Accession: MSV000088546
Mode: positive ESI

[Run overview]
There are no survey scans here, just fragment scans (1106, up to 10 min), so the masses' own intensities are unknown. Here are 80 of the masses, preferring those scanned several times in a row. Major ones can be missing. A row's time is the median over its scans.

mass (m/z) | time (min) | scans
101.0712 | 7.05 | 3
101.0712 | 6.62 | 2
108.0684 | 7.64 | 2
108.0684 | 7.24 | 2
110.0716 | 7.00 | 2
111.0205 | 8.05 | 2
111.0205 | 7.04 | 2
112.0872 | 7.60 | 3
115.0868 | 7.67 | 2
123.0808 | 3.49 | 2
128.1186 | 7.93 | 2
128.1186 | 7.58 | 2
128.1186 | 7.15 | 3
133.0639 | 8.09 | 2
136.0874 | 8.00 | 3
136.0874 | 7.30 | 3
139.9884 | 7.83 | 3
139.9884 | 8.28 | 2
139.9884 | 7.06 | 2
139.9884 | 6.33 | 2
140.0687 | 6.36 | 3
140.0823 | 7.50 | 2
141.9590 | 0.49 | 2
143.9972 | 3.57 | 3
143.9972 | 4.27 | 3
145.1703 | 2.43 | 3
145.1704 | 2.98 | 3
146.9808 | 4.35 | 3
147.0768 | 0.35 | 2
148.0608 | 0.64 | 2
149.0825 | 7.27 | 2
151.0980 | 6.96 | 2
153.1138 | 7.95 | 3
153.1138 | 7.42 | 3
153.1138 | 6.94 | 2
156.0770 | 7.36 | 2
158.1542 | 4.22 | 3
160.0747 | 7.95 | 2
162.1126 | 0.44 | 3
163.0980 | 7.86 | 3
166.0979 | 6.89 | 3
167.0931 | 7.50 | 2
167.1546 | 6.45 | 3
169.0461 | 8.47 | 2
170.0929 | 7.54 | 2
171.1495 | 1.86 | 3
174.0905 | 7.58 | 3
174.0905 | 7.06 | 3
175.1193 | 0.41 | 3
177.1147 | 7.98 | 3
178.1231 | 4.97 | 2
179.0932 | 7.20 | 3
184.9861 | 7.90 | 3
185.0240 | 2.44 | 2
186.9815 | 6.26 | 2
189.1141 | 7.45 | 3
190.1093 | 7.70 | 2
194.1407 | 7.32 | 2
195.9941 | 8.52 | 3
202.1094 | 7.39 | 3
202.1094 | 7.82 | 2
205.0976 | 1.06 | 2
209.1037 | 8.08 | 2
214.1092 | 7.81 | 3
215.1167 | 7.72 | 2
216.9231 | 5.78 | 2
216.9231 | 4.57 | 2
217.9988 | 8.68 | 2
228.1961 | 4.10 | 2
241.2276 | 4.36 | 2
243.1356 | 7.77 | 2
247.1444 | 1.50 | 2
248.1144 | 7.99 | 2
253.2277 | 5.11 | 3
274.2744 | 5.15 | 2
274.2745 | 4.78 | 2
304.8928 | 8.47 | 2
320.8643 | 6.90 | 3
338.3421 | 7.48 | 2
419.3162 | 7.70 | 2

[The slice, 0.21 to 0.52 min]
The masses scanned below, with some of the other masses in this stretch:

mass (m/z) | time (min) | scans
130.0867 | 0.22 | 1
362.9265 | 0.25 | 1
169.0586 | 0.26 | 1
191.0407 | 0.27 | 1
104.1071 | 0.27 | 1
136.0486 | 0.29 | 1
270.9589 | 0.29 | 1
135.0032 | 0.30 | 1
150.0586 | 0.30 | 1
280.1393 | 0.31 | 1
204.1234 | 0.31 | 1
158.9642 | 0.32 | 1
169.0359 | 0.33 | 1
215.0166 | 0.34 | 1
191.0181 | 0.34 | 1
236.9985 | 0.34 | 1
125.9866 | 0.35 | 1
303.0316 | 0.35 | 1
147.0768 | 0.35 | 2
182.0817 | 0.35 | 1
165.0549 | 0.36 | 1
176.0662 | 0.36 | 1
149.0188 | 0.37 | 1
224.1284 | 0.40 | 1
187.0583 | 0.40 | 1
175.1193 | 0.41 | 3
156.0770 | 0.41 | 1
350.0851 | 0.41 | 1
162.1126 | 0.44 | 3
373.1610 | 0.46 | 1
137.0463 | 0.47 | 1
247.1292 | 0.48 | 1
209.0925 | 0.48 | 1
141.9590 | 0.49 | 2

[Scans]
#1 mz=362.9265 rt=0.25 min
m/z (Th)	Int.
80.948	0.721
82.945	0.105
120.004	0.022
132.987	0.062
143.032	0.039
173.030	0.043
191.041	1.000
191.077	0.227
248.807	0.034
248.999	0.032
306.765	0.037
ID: Likely salt cluster ion. A better scan would help confirm this.

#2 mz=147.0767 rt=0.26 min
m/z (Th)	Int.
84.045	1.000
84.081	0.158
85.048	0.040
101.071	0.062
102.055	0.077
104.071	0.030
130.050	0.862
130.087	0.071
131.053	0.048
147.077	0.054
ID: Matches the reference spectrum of Glutamine. Formula C5H10N2O3, ion [M+H]+, structure N=C(O)CCC(N)C(=O)O. Compound class: Organic acids and derivatives / Carboxylic acids and derivatives.
Peak assignments:
147.077 C5H11N2O3+ (precursor)
130.050 C5H8NO3+ loss of NH3
102.055 C4H8NO2+ loss of CH3NO
101.071 C4H9N2O+ loss of CH2O2
84.045 C4H6NO+ loss of CH5NO2

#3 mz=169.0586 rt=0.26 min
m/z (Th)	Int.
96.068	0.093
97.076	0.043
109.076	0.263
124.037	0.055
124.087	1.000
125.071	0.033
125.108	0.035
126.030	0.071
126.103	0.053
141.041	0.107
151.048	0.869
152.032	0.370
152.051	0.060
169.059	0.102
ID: Ion formula C5H10N2NaO3+; adduct and structure open.

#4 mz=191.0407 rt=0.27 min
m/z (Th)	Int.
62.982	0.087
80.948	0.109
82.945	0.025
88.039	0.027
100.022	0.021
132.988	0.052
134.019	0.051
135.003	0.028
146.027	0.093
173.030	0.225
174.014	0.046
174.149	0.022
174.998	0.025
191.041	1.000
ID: Appears at about the same time as scan 2, and the two masses fit one molecule, C5H10N2O3, as [M+H]+ there and [M+2Na-H]+ here. Going by this scan only: Mass differences fit NH3 to 174.014, H2O to 173.030.

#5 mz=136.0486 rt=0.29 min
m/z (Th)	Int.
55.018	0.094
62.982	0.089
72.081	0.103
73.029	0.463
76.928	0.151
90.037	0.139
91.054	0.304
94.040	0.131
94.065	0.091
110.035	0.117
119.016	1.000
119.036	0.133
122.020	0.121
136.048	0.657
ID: Small ions: 94.040 C4H4N3+, 73.029 C3H5O2+, 55.018 C3H3O+.

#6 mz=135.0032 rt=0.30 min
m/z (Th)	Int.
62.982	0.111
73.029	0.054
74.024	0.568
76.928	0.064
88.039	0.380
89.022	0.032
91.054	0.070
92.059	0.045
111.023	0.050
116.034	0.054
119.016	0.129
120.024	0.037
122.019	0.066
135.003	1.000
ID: Unassigned.

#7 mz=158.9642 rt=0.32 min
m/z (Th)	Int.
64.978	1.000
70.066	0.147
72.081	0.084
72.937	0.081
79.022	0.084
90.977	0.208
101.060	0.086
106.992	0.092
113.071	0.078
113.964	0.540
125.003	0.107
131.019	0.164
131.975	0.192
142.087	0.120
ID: Likely salt cluster ion. A better scan would help confirm this.

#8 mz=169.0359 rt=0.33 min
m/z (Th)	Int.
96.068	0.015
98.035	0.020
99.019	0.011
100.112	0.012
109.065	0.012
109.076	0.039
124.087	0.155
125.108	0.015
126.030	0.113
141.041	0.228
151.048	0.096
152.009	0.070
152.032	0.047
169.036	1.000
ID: Likely Uric acid, O=c1[nH]c(=O)c2[nH]c(O)nc2[nH]1 (C5H4N4O3, [M+H]+). Class: Imidazopyrimidines.
Chance of each structure for C5H4N4O3 [M+H]+:
Uric acid, O=c1[nH]c(=O)c2[nH]c(O)nc2[nH]1 0.79
2,4-dihydro-1H-pyrazolo[4,3-d]pyrimidine-3,5,7-trione, O=c1[nH]c(=O)c2[nH][nH]c(=O)c2[nH]1 0.05
other 0.16
Peak assignments:
169.036 C5H5N4O3+ (precursor)
141.041 C4H5N4O2+ loss of CO
126.030 C4H4N3O2+ loss of HNCO
99.019 C3H3N2O2+ loss of C2H2N2O
98.035 C3H4N3O+ loss of C2HNO2

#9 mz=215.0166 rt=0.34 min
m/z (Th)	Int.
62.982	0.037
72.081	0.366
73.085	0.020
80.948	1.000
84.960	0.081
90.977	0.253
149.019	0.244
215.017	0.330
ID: Likely inorganic or metal-containing ion.

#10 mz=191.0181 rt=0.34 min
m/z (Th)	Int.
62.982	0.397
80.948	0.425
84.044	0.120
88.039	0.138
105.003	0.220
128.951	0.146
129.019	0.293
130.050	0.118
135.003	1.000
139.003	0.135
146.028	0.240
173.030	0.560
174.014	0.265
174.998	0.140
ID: Elutes with scan 8, and the two masses fit one molecule, C5H4N4O3, as [M+H]+ there and [M+Na]+ here. The ion is then C5H4N4NaO3+.

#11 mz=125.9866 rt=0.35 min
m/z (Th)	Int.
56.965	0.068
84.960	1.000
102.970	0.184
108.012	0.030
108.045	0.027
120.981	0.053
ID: Probably not a sample metabolite as such: calcium adduct ion, CaC3H4NO2+.

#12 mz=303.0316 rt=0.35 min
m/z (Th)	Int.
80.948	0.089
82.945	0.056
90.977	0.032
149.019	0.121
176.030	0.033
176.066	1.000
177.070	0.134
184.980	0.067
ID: Tentative composition C10H12ClN4O3S+. Another ion of the same compound would help confirm this. Some main peaks are unassigned, so the spectrum may be mixed.

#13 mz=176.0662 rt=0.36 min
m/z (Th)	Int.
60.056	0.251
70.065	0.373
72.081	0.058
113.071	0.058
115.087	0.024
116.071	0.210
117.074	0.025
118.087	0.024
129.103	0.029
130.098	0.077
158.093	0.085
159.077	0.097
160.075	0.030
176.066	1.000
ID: [M+H]+ of C5H9N3O4; best candidate, uncertain: Guanidinosuccinate, N=C(N)NC(CC(=O)O)C(=O)O. A better scan would help confirm this.
Chance of each structure for C5H9N3O4 [M+H]+:
Guanidinosuccinate, N=C(N)NC(CC(=O)O)C(=O)O 0.53
other 0.47
Peak assignments:
176.066 C5H10N3O4+ (precursor)
72.081 C4H10N+
70.065 C4H8N+

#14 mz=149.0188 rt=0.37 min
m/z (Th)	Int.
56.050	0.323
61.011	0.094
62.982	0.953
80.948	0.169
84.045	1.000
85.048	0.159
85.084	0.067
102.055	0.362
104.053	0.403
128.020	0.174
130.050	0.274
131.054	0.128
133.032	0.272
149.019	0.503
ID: Not annotated.

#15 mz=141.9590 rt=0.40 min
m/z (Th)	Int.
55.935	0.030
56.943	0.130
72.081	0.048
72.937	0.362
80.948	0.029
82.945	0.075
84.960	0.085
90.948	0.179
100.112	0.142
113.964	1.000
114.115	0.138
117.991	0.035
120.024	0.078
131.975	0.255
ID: Likely inorganic or metal-containing ion.

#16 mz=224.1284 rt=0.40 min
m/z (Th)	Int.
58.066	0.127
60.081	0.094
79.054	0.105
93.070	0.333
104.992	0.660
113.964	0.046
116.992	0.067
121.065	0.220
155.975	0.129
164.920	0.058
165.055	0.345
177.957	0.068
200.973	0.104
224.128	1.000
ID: Tentative composition C12H18NO3+.
Peak assignments:
224.128 C12H18NO3+ (precursor)
165.055 C9H9O3+ loss of C3H9N
121.065 C8H9O+
93.070 C7H9+
79.054 C6H7+
60.081 C3H10N+
58.066 C3H8N+

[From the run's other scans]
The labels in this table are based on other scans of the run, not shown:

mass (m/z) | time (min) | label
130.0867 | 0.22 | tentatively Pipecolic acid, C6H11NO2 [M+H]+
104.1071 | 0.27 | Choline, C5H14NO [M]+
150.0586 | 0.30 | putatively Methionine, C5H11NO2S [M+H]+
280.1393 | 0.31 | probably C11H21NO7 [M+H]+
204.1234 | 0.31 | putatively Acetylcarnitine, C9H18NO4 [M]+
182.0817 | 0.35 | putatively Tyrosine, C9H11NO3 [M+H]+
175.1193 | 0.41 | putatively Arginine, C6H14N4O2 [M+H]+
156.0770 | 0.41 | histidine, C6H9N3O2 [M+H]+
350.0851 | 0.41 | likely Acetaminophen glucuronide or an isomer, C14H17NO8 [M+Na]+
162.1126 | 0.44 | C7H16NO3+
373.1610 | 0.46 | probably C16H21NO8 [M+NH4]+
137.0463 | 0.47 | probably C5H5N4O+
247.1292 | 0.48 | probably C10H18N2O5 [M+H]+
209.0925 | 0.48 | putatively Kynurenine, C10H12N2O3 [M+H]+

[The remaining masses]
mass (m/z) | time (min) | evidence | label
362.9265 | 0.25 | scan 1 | probably a salt cluster ion
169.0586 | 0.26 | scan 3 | probably C5H10N2NaO3+
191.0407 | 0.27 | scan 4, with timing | probably [M+2Na-H]+ of the molecule that gives 147.0768 (putatively Glutamine)
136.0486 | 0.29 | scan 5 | unassigned
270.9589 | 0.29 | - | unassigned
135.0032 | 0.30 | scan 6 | unassigned
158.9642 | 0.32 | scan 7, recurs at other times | probably a salt cluster ion (perhaps background, or a peak's tail)
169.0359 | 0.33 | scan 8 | likely Uric acid, C5H4N4O3 [M+H]+
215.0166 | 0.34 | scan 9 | probably an inorganic or metal-containing ion
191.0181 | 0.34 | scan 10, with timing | probably [M+Na]+ of the molecule that gives 169.0359 (likely Uric acid)
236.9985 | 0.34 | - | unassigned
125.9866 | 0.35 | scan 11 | probably a calcium adduct ion
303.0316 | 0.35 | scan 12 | tentatively C10H12ClN4O3S+ (the spectrum may be mixed)
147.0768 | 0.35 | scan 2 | putatively Glutamine, C5H10N2O3 [M+H]+
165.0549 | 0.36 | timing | probably [M+H-NH3]+ of the molecule that gives 182.0817 (putatively Tyrosine)
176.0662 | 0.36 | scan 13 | tentatively Guanidinosuccinate, C5H9N3O4 [M+H]+
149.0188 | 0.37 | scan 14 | unassigned
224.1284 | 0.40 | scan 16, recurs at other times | tentatively C12H18NO3+ (perhaps background, or a peak's tail)
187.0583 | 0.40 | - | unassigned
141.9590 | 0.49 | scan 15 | probably an inorganic or metal-containing ion

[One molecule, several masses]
- At 0.33 min, 2 masses probably come from one molecule, likely Uric acid (C5H4N4O3): 169.0359 [M+H]+ and 191.0181 [M+Na]+.
- At 0.35 min, 2 masses probably come from one molecule, putatively Glutamine (C5H10N2O3): 147.0768 [M+H]+ and 191.0407 [M+2Na-H]+.
- At 0.35 min, 2 masses probably come from one molecule, putatively Tyrosine (C9H11NO3): 182.0817 [M+H]+ and 165.0549 [M+H-NH3]+.